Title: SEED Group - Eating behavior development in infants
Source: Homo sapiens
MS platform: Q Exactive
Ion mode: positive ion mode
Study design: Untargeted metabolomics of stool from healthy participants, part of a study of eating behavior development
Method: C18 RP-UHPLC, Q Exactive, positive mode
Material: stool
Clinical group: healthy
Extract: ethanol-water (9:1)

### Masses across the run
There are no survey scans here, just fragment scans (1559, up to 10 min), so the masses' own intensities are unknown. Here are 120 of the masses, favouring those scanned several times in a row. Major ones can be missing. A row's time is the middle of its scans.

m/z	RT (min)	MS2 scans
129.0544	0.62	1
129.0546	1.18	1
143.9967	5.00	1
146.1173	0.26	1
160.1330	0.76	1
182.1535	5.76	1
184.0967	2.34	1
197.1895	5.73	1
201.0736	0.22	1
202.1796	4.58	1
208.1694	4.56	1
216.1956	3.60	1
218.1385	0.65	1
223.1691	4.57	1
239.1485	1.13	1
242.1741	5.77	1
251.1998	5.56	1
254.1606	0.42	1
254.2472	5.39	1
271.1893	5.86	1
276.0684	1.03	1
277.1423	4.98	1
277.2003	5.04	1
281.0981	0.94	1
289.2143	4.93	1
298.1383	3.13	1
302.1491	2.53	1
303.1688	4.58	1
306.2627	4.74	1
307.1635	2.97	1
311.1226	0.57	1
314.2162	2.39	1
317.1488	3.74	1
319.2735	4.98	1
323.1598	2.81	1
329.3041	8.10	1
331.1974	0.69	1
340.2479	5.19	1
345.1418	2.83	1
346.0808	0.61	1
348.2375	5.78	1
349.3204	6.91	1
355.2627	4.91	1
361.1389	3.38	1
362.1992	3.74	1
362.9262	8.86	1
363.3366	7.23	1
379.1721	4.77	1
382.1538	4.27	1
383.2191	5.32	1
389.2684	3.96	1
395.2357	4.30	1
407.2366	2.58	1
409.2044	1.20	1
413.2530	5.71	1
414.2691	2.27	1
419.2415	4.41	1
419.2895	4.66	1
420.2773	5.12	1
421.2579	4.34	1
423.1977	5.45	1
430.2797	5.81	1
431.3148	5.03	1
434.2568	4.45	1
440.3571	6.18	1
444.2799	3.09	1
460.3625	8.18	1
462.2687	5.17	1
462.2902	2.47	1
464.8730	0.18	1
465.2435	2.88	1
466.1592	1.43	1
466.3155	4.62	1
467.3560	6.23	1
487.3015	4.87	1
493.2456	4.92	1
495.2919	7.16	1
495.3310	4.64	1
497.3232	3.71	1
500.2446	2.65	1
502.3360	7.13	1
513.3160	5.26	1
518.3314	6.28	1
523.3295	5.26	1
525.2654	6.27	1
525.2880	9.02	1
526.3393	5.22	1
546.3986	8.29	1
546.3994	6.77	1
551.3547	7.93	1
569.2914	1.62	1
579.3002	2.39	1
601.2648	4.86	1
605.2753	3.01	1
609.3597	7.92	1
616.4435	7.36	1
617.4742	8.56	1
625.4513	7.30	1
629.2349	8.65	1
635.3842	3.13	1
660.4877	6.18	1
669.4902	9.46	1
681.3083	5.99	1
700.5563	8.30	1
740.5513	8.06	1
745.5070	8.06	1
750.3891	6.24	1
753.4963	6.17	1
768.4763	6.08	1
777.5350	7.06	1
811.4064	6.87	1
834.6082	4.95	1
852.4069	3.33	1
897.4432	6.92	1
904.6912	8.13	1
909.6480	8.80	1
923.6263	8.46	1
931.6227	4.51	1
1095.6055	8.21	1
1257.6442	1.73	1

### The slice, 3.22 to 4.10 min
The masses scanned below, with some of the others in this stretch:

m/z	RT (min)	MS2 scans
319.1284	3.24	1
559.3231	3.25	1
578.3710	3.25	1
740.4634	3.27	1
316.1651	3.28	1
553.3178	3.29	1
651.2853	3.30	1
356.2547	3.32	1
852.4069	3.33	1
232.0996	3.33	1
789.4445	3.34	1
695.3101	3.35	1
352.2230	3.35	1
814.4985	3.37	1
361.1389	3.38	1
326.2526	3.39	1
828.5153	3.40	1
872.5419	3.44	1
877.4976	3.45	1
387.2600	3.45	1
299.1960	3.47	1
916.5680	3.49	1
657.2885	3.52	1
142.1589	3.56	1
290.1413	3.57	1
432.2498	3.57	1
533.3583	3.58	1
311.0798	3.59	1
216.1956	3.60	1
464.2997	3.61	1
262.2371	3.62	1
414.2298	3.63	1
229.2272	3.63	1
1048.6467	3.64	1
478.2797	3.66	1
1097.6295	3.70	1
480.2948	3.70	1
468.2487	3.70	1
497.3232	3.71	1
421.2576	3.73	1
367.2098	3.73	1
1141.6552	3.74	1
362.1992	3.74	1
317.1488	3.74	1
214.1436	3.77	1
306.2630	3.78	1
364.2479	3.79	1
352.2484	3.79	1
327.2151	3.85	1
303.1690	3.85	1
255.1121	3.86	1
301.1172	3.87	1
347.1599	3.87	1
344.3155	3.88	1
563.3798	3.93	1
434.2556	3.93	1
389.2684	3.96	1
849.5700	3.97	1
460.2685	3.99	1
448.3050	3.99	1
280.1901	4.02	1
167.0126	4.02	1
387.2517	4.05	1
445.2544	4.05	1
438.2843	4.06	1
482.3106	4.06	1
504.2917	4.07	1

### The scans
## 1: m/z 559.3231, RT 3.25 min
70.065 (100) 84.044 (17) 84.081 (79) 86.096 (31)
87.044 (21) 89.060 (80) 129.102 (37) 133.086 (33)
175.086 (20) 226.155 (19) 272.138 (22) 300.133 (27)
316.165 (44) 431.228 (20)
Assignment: Tentative composition C28H43N6O6+.
Peaks: 431.228: C22H31N4O5+; 316.165: C17H22N3O3+; 300.133: C16H18N3O3+; 272.138: C15H18N3O2+; 226.155: C11H20N3O2+; 175.086: C10H11N2O+; 129.102: C6H13N2O+; 87.044: C4H7O2+; 86.096: C5H12N+; 84.081: C5H10N+; 84.044: C4H6NO+; 70.065: C4H8N+

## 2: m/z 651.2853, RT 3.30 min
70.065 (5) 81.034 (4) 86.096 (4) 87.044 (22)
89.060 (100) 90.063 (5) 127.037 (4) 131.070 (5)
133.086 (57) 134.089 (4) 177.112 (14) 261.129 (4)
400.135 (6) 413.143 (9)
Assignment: Fragments with one fitting formula: 131.070 C6H11O3+, 89.060 C4H9O2+, 87.044 C4H7O2+, 70.065 C4H8N+. Commonly read as 89.060 (polyethylene glycol unit), though other structures fit.

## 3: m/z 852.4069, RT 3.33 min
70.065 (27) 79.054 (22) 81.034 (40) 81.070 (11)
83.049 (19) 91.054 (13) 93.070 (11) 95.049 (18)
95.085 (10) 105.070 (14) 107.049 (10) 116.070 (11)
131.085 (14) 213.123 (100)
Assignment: Fragments with one fitting formula: 131.085 C10H11+, 116.070 C5H10NO2+, 107.049 C7H7O+, 105.070 C8H9+, 95.085 C7H11+, 95.049 C6H7O+, 93.070 C7H9+, 91.054 C7H7+, 83.049 C5H7O+, 81.070 C6H9+, 81.034 C5H5O+, 79.054 C6H7+, 70.065 C4H8N+. Commonly read as 70.065 (proline immonium), though other structures fit.

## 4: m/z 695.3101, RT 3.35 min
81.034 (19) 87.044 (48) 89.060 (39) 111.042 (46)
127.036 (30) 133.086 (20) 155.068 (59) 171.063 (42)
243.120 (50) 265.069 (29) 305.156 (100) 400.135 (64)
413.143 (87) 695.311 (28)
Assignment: Fragments with one fitting formula: 89.060 C4H9O2+, 87.044 C4H7O2+, 81.034 C5H5O+. Commonly read as 89.060 (polyethylene glycol unit), though other structures fit.

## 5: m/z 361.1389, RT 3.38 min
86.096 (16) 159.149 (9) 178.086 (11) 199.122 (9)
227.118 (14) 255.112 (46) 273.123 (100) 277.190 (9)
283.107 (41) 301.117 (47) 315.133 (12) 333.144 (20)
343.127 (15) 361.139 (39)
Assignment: Ion C18H21N2O6+, likely [M+H]+ of C18H20N2O6; structure open.
Peaks: 361.139: C18H21N2O6+ (precursor); 343.127: C18H19N2O5+ (loss of H2O); 333.144: C17H21N2O5+ (loss of CO); 315.133: C17H19N2O4+ (loss of CH2O2); 301.117: C16H17N2O4+ (loss of C2H4O2); 283.107: C16H15N2O3+ (loss of C2H6O3); 273.123: C15H17N2O3+ (loss of C3H4O3); 255.112: C15H15N2O2+; 227.118: C14H15N2O+; 199.122: C13H15N2+; 178.086: C10H12NO2+; 86.096: C5H12N+
Structure candidates for C18H20N2O6 [M+H]+, most likely first: CC1=C(CCC(=O)O)C(=Cc2[nH]c(C=O)c(C)c2CCC(=O)O)NC1=O (in silico) (0.09); Cc1c(-c2[nH]c(C=O)c(CCC(=O)O)c2C)[nH]c(C=O)c1CCC(=O)O (in silico) (0.03); Cc1c(C=O)[nH]c(-c2[nH]c(C=O)c(C)c2CCC(=O)O)c1CCC(=O)O (in silico) (0.03); something else (0.85)

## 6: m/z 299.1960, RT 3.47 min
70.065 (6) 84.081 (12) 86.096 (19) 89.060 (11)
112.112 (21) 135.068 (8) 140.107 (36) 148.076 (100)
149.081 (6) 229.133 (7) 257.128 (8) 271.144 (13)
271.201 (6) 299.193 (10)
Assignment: Tentative composition C15H27N2O4+.
Peaks: 299.193: C15H27N2O4+ (precursor); 271.201: C14H27N2O3+ (loss of CO); 229.133: C14H17N2O+; 148.076: C9H10NO+; 140.107: C8H14NO+; 112.112: C7H14N+; 86.096: C5H12N+; 84.081: C5H10N+; 70.065: C4H8N+

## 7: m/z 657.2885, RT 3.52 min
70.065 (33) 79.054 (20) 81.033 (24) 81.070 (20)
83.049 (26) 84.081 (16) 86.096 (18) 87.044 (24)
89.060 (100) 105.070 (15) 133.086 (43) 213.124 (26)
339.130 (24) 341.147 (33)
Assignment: Fragments with one fitting formula: 105.070 C8H9+, 89.060 C4H9O2+, 87.044 C4H7O2+, 86.096 C5H12N+, 84.081 C5H10N+, 83.049 C5H7O+, 81.070 C6H9+, 81.033 C5H5O+, 79.054 C6H7+, 70.065 C4H8N+. Commonly read as 89.060 (polyethylene glycol unit), 86.096 (leucine or isoleucine immonium), 84.081 (lysine or pipecolate immonium), though other structures fit.

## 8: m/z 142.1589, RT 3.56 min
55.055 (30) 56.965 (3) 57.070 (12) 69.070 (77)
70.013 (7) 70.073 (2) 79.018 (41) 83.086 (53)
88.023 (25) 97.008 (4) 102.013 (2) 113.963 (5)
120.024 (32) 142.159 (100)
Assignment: Composition C9H20N+; not identified further.
Peaks: 142.159: C9H20N+ (precursor); 83.086: C6H11+ (loss of C3H9N); 69.070: C5H9+ (loss of C4H11N); 57.070: C4H9+ (loss of C5H11N); 55.055: C4H7+ (loss of C5H13N)

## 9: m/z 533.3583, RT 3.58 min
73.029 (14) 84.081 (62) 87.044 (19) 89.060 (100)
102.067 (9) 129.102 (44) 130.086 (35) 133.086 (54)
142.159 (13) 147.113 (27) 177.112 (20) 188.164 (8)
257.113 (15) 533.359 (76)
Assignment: Ion C30H49N2O6+, likely [M+H]+ of C30H48N2O6; structure open.
Peaks: 533.359: C30H49N2O6+ (precursor); 257.113: C11H17N2O5+; 188.164: C10H22NO2+; 147.113: C6H15N2O2+; 142.159: C9H20N+; 130.086: C6H12NO2+; 129.102: C6H13N2O+; 87.044: C4H7O2+; 84.081: C5H10N+; 73.029: C3H5O2+
Structure candidates for C30H48N2O6 [M+H]+, most likely first: CC(CCC(=O)NC(CCCCN)C(=O)O)C1CCC2C3C(=O)CC4CC(O)CCC4(C)C3CC(=O)C12C (in silico) (0.13); something else (0.87)

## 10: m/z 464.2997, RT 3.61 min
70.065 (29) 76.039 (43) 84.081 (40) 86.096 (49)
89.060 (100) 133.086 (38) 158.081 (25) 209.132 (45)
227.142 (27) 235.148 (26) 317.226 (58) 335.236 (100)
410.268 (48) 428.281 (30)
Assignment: [M+H]+ of C26H41NO6; a weak lead is 7-oxo-glycodeoxycholate, CC(CCC(=O)NCC(=O)O)C1CCC2C3C(=O)CC4CC(O)CCC4(C)C3CC(O)C12C or something close to it. Class: Steroids and steroid derivatives.
Peaks: 428.281: C26H38NO4+ (loss of 2 H2O); 410.268: C26H36NO3+ (loss of 3 H2O); 335.236: C24H31O+; 317.226: C24H29+; 235.148: C18H19+; 227.142: C16H19O+; 209.132: C16H17+; 158.081: C7H12NO3+; 86.096: C5H12N+; 84.081: C5H10N+; 76.039: C2H6NO2+; 70.065: C4H8N+
Structure candidates for C26H41NO6 [M+H]+, most likely first: 7-oxo-glycodeoxycholate, CC(CCC(=O)NCC(=O)O)C1CCC2C3C(=O)CC4CC(O)CCC4(C)C3CC(O)C12C (0.38); something else (0.62)

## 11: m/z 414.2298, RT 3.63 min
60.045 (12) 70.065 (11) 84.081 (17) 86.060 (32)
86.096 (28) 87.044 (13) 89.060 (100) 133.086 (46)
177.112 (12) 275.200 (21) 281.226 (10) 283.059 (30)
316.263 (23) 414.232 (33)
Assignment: Tentative composition C21H36NO5S+.
Peaks: 414.232: C21H36NO5S+ (precursor); 316.263: C21H34NO+ (loss of H2O4S); 275.200: C18H27O2+; 87.044: C4H7O2+; 86.096: C5H12N+; 86.060: C4H8NO+; 84.081: C5H10N+; 70.065: C4H8N+; 60.045: C2H6NO+

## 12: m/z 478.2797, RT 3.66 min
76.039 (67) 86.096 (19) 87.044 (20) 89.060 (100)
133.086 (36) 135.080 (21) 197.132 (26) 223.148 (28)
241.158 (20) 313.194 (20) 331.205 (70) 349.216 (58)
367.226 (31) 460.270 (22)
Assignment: Tentative composition C26H40NO7+. Class: Steroids and steroid derivatives.
Peaks: 460.270: C26H38NO6+ (loss of H2O); 367.226: C24H31O3+; 349.216: C24H29O2+; 331.205: C24H27O+; 313.194: C24H25+; 241.158: C17H21O+; 223.148: C17H19+; 197.132: C15H17+; 135.080: C9H11O+; 87.044: C4H7O2+; 86.096: C5H12N+; 76.039: C2H6NO2+

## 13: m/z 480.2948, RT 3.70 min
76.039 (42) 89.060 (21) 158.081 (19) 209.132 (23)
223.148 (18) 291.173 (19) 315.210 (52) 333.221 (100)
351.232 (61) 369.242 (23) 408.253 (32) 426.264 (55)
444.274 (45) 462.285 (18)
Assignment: Composition C26H42NO7+; not identified further. Class: Steroids and steroid derivatives.
Peaks: 462.285: C26H40NO6+ (loss of H2O); 444.274: C26H38NO5+ (loss of 2 H2O); 426.264: C26H36NO4+ (loss of 3 H2O); 408.253: C26H34NO3+; 369.242: C24H33O3+; 351.232: C24H31O2+; 333.221: C24H29O+; 315.210: C24H27+; 223.148: C17H19+; 209.132: C16H17+; 158.081: C7H12NO3+; 76.039: C2H6NO2+

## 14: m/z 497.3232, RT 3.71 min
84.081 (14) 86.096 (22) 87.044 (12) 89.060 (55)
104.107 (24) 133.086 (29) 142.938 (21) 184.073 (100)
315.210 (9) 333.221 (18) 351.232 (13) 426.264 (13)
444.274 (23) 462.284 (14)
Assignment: Fragments with one fitting formula: 104.107 C5H14NO+, 89.060 C4H9O2+, 87.044 C4H7O2+, 86.096 C5H12N+, 84.081 C5H10N+. Commonly read as 104.107 (choline), 89.060 (polyethylene glycol unit), though other structures fit.

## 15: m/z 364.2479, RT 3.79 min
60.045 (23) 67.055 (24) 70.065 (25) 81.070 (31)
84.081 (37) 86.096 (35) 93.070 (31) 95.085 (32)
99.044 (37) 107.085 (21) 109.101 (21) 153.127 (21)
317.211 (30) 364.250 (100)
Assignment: Composition C21H34NO4+; not identified further.
Peaks: 364.250: C21H34NO4+ (precursor); 317.211: C20H29O3+ (loss of CH5NO); 153.127: C10H17O+; 109.101: C8H13+; 107.085: C8H11+; 99.044: C5H7O2+; 95.085: C7H11+; 93.070: C7H9+; 86.096: C5H12N+; 84.081: C5H10N+; 81.070: C6H9+; 70.065: C4H8N+; 67.055: C5H7+; 60.045: C2H6NO+

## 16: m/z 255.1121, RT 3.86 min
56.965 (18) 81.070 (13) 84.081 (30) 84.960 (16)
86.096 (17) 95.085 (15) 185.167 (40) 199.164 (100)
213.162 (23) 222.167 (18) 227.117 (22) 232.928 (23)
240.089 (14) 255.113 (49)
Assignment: Tentative composition C15H15N2O2+. Some main peaks are unassigned, so the spectrum may be mixed.

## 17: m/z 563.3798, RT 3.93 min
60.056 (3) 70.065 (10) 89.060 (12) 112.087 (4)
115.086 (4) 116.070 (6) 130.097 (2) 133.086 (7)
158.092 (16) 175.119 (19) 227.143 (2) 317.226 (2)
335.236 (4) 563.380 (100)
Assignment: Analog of Arg-CA (CC(CCC(=O)NC(CCCN=C(N)N)C(=O)O)C1CCC2C3C(O)CC4CC(O)CCC4(C)C3CC(O)C12C); mass difference -2.0157, -H2. That gives C30H50N4O6 ([M+H]+). The link is tentative.
Peaks: 563.380: C30H51N4O6+ (precursor); 227.143: C16H19O+; 175.119: C6H15N4O2+; 158.092: C6H12N3O2+; 130.097: C5H12N3O+; 116.070: C5H10NO2+; 115.086: C5H11N2O+; 112.087: C5H10N3+; 70.065: C4H8N+

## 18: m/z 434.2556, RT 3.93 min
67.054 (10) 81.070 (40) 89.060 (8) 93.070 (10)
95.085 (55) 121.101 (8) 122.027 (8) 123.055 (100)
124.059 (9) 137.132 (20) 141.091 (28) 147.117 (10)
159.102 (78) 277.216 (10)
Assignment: Tentative composition C21H40NO6S+.
Peaks: 277.216: C18H29O2+; 159.102: C8H15O3+; 147.117: C11H15+; 141.091: C8H13O2+; 137.132: C10H17+; 122.027: C3H8NO2S+; 95.085: C7H11+; 93.070: C7H9+; 81.070: C6H9+; 67.054: C5H7+

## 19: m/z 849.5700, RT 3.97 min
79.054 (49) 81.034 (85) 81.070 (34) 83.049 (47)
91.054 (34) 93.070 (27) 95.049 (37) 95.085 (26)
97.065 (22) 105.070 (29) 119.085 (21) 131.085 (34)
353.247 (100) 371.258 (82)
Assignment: Tentative composition C48H81O12+.
Peaks: 371.258: C24H35O3+; 353.247: C24H33O2+; 131.085: C10H11+; 119.085: C9H11+; 105.070: C8H9+; 97.065: C6H9O+; 95.085: C7H11+; 95.049: C6H7O+; 93.070: C7H9+; 91.054: C7H7+; 83.049: C5H7O+; 81.070: C6H9+; 81.034: C5H5O+; 79.054: C6H7+

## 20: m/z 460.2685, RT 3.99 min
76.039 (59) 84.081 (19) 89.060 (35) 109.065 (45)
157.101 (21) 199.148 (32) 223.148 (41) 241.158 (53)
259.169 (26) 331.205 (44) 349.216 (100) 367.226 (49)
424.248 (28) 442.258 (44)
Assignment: Composition C26H38NO6+; not identified further. Class: Steroids and steroid derivatives.
Peaks: 442.258: C26H36NO5+ (loss of H2O); 424.248: C26H34NO4+ (loss of 2 H2O); 367.226: C24H31O3+ (loss of C2H7NO3); 349.216: C24H29O2+; 331.205: C24H27O+; 259.169: C17H23O2+; 241.158: C17H21O+; 223.148: C17H19+; 199.148: C15H19+; 157.101: C12H13+; 109.065: C7H9O+; 84.081: C5H10N+; 76.039: C2H6NO2+

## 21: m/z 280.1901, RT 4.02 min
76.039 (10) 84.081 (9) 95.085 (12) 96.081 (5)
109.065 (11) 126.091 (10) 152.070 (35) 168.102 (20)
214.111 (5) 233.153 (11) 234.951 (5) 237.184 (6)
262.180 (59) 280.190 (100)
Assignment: Ion C16H26NO3+, likely [M+H]+ of C16H25NO3; structure open.
Peaks: 280.190: C16H26NO3+ (precursor); 262.180: C16H24NO2+ (loss of H2O); 237.184: C15H25O2+ (loss of HNCO); 233.153: C15H21O2+ (loss of CH5NO); 168.102: C9H14NO2+; 152.070: C8H10NO2+; 126.091: C7H12NO+; 109.065: C7H9O+; 96.081: C6H10N+; 95.085: C7H11+; 84.081: C5H10N+; 76.039: C2H6NO2+

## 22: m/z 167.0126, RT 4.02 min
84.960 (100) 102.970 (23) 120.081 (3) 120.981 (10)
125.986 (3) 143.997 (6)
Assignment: Reads as inorganic or metal-containing ion.

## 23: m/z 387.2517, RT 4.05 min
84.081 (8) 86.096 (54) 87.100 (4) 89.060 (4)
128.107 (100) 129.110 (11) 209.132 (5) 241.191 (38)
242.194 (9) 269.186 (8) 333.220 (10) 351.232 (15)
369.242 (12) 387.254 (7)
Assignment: Losses from the precursor: H2O to 369.242, 2 H2O to 351.232. Fragments with one fitting formula: 86.096 C5H12N+, 84.081 C5H10N+. Commonly read as 86.096 (leucine or isoleucine immonium), though other structures fit.

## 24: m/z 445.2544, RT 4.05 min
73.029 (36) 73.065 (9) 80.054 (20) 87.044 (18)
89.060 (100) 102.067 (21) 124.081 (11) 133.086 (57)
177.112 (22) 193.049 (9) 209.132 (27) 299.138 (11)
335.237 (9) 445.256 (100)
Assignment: Tentative composition C24H38NaO6+. Another ion of the same compound would help confirm this.
Peaks: 445.256: C24H38NaO6+ (precursor); 209.132: C16H17+; 193.049: C10H9O4+; 87.044: C4H7O2+; 73.065: C4H9O+; 73.029: C3H5O2+

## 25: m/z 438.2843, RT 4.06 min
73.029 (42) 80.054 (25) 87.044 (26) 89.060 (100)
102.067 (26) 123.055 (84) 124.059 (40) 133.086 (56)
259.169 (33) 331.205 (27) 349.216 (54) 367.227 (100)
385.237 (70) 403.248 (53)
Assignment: Tentative composition C24H40NO6+.
Peaks: 403.248: C24H35O5+ (loss of H2O + NH3); 385.237: C24H33O4+ (loss of 2 H2O + NH3); 367.227: C24H31O3+; 349.216: C24H29O2+; 259.169: C17H23O2+; 87.044: C4H7O2+; 73.029: C3H5O2+

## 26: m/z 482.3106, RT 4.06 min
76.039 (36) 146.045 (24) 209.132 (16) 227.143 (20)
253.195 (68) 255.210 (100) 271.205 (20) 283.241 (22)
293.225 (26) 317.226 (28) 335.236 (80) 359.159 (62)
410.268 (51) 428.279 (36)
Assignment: Ion C26H44NO7+, likely [M+H]+ of C26H43NO7; structure open. Class: Steroids and steroid derivatives.
Peaks: 428.279: C26H38NO4+ (loss of 3 H2O); 410.268: C26H36NO3+; 335.236: C24H31O+; 317.226: C24H29+; 283.241: C21H31+; 271.205: C19H27O+; 255.210: C19H27+; 253.195: C19H25+; 227.143: C16H19O+; 209.132: C16H17+; 146.045: C5H8NO4+; 76.039: C2H6NO2+

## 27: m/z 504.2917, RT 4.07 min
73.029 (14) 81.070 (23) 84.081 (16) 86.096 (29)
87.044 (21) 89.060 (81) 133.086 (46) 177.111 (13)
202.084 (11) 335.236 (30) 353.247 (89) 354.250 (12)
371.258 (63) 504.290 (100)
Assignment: Comes out with scan 26, and together they fit one molecule, C26H43NO7, as [M+H]+ there and [M+Na]+ here. That would make the ion C26H43NNaO7+.
Peaks: 504.290: C26H43NNaO7+ (precursor); 371.258: C24H35O3+; 353.247: C24H33O2+; 202.084: C10H13NNaO2+; 87.044: C4H7O2+; 86.096: C5H12N+; 84.081: C5H10N+; 81.070: C6H9+; 73.029: C3H5O2+

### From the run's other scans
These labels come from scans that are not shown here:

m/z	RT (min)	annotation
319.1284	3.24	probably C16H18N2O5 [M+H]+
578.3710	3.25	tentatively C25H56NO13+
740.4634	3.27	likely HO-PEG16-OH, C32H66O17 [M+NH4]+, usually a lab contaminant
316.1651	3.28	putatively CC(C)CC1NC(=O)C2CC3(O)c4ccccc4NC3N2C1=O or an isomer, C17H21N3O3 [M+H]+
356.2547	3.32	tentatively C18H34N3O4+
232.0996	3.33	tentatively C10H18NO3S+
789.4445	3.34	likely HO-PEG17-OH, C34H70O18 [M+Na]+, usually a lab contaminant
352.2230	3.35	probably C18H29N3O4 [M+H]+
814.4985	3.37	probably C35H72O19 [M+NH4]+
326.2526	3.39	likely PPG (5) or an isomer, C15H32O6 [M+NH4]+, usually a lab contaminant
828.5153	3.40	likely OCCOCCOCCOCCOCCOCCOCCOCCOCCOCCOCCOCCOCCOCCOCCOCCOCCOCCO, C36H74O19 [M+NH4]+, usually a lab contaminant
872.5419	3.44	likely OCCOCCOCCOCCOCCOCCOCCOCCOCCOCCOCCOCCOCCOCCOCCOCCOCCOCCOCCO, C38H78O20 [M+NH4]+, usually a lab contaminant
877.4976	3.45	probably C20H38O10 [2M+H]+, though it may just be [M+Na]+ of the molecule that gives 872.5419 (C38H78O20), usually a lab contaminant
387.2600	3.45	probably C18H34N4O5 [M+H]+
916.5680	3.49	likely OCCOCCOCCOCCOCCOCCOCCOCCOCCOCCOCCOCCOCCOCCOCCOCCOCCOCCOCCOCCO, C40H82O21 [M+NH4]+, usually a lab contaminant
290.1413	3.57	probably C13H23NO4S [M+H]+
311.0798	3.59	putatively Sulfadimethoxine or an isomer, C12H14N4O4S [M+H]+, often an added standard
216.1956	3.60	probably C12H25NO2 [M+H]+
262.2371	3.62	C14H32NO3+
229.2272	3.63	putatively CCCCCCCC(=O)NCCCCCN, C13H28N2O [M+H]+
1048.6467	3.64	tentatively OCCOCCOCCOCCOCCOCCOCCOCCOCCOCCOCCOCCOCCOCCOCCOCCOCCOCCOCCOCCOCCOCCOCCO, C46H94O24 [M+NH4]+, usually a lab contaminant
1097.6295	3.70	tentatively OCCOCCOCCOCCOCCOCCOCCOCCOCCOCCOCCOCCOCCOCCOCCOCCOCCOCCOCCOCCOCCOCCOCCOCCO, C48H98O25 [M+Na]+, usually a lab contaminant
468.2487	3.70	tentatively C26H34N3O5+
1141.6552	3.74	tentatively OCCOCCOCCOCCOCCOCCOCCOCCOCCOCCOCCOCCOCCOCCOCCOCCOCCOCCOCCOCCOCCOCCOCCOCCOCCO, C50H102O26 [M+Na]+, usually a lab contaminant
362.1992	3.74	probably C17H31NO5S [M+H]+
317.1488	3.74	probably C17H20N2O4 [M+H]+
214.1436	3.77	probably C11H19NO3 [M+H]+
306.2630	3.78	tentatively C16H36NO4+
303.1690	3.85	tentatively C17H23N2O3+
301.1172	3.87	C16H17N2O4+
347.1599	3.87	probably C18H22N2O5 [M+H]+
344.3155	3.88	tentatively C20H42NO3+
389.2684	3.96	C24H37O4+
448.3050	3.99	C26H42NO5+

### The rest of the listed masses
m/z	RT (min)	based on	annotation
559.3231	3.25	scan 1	tentatively C28H43N6O6+
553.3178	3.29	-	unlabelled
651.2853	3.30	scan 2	unlabelled
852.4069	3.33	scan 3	unlabelled
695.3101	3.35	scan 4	unlabelled
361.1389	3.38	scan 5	probably C18H20N2O6 [M+H]+
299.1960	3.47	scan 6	tentatively C15H27N2O4+
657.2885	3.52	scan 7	unlabelled
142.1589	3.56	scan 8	C9H20N+
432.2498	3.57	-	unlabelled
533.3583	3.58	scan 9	probably C30H48N2O6 [M+H]+
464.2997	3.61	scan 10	tentatively 7-oxo-glycodeoxycholate or an isomer, C26H41NO6 [M+H]+
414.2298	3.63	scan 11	tentatively C21H36NO5S+
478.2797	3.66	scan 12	tentatively C26H40NO7+
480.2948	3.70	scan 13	C26H42NO7+
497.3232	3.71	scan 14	unlabelled
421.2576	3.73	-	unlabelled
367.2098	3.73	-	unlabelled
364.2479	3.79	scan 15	C21H34NO4+
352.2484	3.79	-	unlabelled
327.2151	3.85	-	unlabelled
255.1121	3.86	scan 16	tentatively C15H15N2O2+ (the spectrum may be mixed)
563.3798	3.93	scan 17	probably C30H50N4O6 [M+H]+
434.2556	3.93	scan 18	tentatively C21H40NO6S+
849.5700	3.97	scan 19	tentatively C48H81O12+
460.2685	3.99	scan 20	C26H38NO6+
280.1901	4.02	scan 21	probably C16H25NO3 [M+H]+
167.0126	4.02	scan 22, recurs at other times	probably an inorganic or metal-containing ion (perhaps background, or a peak's tail)
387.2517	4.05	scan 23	unlabelled
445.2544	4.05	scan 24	tentatively C24H38NaO6+
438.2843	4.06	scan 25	tentatively C24H40NO6+
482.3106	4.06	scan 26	probably C26H43NO7 [M+H]+
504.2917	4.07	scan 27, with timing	probably [M+Na]+ of the molecule that gives 482.3106 (C26H43NO7)

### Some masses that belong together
- At 4.06 min, 2 masses probably come from one molecule, C26H43NO7: 482.3106 [M+H]+ and 504.2917 [M+Na]+.